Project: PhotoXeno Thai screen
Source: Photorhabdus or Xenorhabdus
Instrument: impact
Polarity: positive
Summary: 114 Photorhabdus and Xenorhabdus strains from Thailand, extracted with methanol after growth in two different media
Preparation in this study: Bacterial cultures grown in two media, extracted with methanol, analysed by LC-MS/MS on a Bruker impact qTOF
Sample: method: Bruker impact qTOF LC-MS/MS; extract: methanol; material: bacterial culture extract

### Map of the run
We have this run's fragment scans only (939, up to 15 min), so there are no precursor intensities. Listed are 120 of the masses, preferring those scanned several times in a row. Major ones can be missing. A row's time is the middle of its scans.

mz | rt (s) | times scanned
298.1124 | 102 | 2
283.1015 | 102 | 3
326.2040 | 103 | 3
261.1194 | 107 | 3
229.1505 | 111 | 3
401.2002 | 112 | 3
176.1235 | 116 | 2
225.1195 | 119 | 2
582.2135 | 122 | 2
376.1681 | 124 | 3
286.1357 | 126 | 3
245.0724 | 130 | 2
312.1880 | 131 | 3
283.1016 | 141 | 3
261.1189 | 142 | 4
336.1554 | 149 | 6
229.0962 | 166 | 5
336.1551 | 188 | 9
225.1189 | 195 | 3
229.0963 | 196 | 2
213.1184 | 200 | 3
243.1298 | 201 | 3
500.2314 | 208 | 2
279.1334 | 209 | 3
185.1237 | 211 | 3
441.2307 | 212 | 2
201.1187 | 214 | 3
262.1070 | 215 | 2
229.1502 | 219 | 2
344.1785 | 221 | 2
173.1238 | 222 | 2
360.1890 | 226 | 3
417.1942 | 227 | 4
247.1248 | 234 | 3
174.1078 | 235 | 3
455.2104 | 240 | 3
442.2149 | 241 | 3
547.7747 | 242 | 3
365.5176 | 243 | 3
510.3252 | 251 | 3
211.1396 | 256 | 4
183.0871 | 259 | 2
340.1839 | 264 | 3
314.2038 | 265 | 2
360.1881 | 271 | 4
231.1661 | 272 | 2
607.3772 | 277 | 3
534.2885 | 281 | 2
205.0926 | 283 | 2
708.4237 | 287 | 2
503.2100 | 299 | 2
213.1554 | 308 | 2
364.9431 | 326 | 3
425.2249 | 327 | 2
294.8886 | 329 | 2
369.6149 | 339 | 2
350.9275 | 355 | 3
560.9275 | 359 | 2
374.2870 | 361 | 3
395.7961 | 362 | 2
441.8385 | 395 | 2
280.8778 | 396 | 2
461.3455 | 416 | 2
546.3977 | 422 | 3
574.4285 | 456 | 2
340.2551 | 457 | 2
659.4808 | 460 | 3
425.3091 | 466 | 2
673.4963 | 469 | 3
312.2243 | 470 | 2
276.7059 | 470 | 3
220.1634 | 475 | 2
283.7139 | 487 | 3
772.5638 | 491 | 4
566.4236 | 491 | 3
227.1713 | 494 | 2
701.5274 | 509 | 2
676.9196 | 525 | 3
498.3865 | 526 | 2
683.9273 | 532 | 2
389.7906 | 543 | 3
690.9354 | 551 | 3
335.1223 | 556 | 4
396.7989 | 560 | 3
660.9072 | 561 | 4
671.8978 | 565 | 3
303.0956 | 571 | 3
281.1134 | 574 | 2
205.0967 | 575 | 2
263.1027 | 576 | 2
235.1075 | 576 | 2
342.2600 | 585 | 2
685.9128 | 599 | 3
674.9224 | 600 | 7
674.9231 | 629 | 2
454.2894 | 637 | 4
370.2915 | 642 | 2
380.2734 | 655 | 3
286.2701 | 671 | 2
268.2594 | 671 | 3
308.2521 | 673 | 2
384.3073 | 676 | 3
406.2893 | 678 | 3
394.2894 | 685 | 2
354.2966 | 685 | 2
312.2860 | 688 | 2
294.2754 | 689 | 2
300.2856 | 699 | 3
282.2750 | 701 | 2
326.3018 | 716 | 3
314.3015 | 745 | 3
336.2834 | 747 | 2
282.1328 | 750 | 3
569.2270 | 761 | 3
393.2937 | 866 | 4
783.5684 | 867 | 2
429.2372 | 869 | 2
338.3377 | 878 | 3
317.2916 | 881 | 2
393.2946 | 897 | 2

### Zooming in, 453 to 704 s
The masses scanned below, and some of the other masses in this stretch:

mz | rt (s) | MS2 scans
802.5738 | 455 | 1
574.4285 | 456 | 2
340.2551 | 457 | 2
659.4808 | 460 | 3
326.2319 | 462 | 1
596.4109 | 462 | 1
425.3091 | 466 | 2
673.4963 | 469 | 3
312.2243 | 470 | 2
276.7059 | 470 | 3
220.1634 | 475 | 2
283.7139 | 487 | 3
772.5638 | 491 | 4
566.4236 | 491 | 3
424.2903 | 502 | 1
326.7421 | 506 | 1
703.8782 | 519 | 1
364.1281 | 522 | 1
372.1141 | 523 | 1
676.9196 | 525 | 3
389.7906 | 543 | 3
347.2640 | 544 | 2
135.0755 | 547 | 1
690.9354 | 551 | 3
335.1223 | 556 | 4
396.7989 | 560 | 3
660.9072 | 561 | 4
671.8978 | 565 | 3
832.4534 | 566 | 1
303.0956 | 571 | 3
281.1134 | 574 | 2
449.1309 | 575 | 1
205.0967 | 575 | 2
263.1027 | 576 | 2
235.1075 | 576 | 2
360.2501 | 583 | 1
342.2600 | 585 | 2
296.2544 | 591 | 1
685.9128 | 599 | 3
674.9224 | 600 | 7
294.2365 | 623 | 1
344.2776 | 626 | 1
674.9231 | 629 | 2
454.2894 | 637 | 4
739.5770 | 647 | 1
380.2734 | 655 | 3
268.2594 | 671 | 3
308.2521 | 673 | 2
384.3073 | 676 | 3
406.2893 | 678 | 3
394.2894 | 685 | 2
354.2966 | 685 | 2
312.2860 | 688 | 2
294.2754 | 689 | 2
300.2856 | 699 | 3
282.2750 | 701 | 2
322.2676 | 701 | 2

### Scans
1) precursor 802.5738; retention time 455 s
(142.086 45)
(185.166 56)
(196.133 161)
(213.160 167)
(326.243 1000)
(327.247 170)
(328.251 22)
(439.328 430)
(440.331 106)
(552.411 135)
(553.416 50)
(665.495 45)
Ion formula probably C43H76N7O7+. Class: Carboxylic acids and derivatives.
Assigned peaks:
142.086 C7H12NO2+
185.166 C10H21N2O+
196.133 C11H18NO2+
213.160 C11H21N2O2+

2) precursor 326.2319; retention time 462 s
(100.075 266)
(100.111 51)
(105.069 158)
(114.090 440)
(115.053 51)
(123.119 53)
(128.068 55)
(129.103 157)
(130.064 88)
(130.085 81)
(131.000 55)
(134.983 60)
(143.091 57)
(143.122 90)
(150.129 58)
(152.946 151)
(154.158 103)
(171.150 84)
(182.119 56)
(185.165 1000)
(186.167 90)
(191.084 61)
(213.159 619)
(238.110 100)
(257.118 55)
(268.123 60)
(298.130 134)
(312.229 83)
Fragments with one fitting formula: 154.158 C10H20N+, 150.129 C10H16N+, 100.111 C6H14N+.

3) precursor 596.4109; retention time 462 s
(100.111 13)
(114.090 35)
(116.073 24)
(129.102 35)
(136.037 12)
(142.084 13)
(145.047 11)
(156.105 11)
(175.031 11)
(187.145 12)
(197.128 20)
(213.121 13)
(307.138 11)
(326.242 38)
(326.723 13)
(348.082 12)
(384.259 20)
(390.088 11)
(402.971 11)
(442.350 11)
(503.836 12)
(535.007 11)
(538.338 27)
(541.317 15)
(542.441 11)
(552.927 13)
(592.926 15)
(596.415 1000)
Ion C32H55N5NaO4+, likely [M+Na]+ of C32H55N5O4; structure open. Class: Carboxylic acids and derivatives. Another ion of the same compound would help confirm this.
Assigned peaks:
100.111 C6H14N+
114.090 C6H12NO+
538.338 C28H45N5NaO4+
596.415 C32H55N5NaO4+ (precursor)

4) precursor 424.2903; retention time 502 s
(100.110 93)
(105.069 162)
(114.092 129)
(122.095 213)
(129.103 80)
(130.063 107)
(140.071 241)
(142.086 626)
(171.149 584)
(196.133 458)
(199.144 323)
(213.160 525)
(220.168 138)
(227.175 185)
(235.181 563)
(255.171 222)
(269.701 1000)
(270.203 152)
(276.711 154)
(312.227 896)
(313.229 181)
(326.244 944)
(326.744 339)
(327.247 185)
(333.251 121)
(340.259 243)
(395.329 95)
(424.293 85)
Fragments with one fitting formula: 140.071 C7H10NO2+, 100.110 C6H14N+.

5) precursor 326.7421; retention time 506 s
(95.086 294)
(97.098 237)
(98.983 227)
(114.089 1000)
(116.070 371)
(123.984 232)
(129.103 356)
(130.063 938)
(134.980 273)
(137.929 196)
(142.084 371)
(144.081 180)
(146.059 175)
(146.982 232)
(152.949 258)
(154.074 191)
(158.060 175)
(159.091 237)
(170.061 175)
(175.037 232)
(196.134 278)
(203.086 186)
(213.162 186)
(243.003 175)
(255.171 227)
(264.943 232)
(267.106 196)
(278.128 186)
Fragments with one fitting formula: 116.070 C5H10NO2+, 95.086 C7H11+.

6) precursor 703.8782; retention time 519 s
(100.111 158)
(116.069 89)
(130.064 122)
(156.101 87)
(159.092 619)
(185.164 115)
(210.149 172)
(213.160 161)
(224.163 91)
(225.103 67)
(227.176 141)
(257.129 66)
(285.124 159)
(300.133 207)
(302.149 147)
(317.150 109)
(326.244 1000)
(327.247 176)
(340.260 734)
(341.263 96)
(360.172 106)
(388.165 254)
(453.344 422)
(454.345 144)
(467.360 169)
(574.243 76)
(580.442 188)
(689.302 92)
Fragments with one fitting formula: 116.069 C5H10NO2+, 100.111 C6H14N+.

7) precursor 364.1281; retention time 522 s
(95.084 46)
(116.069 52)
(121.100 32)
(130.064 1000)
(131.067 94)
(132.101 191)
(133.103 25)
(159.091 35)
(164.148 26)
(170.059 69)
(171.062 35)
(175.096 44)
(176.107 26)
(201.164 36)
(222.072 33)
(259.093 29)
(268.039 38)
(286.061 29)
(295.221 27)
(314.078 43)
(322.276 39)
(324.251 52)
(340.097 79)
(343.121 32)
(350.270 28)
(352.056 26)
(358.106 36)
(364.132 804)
Ranked ion formulas (unconfirmed): C20H18N3O4+, score 0.12. Fragments with one fitting formula: 116.069 C5H10NO2+.

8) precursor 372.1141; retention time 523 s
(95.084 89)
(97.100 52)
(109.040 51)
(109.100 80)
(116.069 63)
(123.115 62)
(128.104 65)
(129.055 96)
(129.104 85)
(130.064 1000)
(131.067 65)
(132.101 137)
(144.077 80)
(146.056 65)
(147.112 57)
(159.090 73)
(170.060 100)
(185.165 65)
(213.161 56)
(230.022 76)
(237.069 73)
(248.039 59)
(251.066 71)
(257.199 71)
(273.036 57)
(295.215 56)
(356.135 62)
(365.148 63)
Fragments with one fitting formula: 116.069 C5H10NO2+, 97.100 C7H13+.

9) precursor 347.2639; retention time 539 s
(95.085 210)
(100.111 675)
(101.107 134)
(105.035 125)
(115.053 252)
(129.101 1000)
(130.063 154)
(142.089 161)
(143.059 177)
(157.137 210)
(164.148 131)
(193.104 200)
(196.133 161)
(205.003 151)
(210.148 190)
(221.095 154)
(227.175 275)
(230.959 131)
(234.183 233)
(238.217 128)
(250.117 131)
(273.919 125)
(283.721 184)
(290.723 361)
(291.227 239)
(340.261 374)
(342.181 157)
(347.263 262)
Fragments with one fitting formula: 101.107 C5H13N2+, 100.111 C6H14N+.

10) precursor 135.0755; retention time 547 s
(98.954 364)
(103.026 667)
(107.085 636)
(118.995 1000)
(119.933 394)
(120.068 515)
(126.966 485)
Ion formula probably C4H11N2O3+. Some main peaks are unassigned, so the spectrum may be mixed.

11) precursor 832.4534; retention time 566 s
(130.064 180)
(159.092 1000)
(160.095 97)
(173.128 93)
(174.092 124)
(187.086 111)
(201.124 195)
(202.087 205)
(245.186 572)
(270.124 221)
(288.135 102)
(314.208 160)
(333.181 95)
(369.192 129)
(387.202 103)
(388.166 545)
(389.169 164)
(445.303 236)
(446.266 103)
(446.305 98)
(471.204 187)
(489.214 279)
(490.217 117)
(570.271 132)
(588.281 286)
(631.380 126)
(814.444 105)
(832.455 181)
Ion formula probably C44H62N7O9+.
Assigned peaks:
130.064 C9H8N+
159.092 C10H11N2+
173.128 C8H17N2O2+
174.092 C11H12NO+
187.086 C11H11N2O+
201.124 C9H17N2O3+
814.444 C44H60N7O8+
832.455 C44H62N7O9+ (precursor)

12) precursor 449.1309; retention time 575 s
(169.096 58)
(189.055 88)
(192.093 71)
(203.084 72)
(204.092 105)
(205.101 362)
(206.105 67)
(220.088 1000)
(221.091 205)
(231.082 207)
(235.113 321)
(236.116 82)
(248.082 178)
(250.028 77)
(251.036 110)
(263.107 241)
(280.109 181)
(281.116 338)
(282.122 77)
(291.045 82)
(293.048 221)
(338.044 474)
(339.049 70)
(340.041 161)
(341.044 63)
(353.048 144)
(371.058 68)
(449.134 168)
Reads as metal adduct ion.

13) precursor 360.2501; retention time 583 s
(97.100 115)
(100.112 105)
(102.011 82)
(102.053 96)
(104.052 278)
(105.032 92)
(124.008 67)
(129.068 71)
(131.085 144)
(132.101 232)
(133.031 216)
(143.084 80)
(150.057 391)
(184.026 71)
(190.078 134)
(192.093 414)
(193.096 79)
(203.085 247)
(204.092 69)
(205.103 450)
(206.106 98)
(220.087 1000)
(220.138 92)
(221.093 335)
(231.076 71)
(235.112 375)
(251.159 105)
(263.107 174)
Ion formula C22H34NO3+; adduct and structure open. Another ion of the same compound would help confirm this. Some main peaks are unassigned, so the spectrum may be mixed.

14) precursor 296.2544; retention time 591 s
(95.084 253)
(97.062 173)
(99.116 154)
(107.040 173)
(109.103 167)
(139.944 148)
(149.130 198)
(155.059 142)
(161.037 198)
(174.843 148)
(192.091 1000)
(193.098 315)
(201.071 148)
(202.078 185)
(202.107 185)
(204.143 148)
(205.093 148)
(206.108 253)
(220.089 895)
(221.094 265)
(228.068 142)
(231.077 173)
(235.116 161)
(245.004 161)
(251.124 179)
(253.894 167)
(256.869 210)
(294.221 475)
Fragments with one fitting formula: 99.116 C7H15+.

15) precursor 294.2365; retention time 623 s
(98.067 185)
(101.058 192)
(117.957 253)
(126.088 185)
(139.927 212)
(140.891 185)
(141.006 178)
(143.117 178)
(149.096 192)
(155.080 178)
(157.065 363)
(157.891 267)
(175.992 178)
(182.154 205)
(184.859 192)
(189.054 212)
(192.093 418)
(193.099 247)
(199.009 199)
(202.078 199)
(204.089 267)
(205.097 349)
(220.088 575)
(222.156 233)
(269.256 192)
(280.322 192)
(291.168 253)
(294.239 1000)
Ion formula probably C16H33NNaO2+. Another ion of the same compound would help confirm this. Some main peaks are unassigned, so the spectrum may be mixed.

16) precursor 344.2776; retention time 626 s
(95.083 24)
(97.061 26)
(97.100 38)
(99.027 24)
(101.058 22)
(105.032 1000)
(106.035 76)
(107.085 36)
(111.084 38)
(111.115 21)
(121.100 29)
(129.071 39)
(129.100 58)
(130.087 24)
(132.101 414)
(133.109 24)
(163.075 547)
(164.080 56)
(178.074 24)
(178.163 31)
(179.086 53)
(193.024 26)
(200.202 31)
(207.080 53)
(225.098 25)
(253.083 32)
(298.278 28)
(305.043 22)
Ion formula probably C19H38NO4+.
Assigned peaks:
105.032 C7H5O+
132.101 C6H14NO2+
163.075 C10H11O2+

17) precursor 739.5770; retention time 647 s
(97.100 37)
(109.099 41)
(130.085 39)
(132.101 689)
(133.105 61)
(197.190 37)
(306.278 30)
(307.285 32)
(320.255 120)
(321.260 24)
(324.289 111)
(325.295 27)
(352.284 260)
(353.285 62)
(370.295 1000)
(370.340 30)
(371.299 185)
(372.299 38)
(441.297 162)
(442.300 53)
Ion formula probably C42H79N2O8+.
Assigned peaks:
109.099 C8H13+
132.101 C6H14NO2+
320.255 C20H34NO2+
324.289 C20H38NO2+
352.284 C21H38NO3+
370.295 C21H40NO4+
441.297 C23H41N2O6+

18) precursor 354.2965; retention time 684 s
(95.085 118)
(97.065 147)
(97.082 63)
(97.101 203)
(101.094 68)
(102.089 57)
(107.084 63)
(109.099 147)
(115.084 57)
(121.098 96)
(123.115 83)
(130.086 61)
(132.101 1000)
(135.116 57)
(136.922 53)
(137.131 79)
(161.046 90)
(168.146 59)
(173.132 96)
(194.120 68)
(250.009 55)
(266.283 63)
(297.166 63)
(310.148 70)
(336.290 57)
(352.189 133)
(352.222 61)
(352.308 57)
Tentatively the lipid FA 15:1 amide of leucine (C21H39NO3, [M+H]+).
Assigned peaks:
95.085 C7H11+
97.065 C6H9O+
97.101 C7H13+
101.094 C6H13O+
107.084 C8H11+
109.099 C8H13+
123.115 C9H15+
130.086 C6H12NO2+
132.101 C6H14NO2+
135.116 C10H15+
137.131 C10H17+
173.132 C13H17+
266.283 C18H36N+
336.290 C21H38NO2+

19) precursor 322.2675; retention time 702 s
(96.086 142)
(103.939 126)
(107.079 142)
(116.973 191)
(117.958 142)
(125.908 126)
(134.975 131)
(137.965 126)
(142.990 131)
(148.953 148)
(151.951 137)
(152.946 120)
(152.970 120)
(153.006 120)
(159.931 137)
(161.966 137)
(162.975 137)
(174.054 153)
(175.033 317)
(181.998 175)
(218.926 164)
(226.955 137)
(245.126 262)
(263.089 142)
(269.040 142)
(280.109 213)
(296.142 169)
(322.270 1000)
Ion formula C18H37NNaO2+; adduct and structure open. Another ion of the same compound would help confirm this. Some main peaks are unassigned, so the spectrum may be mixed.

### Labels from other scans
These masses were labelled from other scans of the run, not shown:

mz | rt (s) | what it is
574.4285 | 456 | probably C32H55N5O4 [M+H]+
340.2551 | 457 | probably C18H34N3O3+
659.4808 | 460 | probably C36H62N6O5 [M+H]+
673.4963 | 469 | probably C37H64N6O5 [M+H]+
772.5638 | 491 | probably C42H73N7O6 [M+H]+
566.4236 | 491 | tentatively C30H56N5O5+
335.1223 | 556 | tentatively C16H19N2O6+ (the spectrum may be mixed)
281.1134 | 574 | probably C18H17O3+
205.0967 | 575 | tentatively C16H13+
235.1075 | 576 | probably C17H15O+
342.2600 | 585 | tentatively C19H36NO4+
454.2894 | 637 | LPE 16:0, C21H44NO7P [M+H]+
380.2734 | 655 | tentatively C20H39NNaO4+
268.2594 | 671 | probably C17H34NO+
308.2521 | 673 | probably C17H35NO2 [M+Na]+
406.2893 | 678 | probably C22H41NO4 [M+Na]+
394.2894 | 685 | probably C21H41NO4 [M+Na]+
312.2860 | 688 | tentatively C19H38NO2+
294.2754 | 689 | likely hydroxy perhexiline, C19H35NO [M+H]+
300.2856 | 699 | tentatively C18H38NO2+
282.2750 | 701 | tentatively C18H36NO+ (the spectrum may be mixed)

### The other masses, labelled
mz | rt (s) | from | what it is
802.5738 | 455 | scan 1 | tentatively C43H76N7O7+
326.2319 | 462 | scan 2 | unknown
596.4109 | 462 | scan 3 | probably C32H55N5O4 [M+Na]+
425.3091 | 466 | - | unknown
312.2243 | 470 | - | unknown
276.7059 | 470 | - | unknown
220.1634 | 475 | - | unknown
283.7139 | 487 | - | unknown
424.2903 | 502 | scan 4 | unknown
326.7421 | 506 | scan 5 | unknown
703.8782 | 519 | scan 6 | unknown
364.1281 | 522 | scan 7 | unknown
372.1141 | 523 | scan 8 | unknown
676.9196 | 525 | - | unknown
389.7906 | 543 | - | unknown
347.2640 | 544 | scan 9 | unknown
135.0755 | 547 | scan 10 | tentatively C4H11N2O3+ (the spectrum may be mixed)
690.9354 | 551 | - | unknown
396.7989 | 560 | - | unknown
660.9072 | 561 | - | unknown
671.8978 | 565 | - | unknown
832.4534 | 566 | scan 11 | tentatively C44H62N7O9+
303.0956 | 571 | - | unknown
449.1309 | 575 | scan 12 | probably a metal adduct ion
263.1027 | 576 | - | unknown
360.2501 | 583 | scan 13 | probably C22H34NO3+ (the spectrum may be mixed)
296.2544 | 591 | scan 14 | unknown
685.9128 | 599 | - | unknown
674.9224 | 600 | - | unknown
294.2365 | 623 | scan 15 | tentatively C16H33NNaO2+ (the spectrum may be mixed)
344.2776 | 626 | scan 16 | tentatively C19H38NO4+
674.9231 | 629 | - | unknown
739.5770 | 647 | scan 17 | tentatively C42H79N2O8+
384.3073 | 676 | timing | probably [M+H]+ of the molecule that gives 406.2893 (C22H41NO4)
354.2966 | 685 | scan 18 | tentatively FA 15:1 amide of leucine, C21H39NO3 [M+H]+
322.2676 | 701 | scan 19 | probably C18H37NNaO2+ (the spectrum may be mixed)

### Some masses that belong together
- At 678 s, 2 masses probably come from one molecule, C22H41NO4: 406.2893 [M+Na]+ and 384.3073 [M+H]+.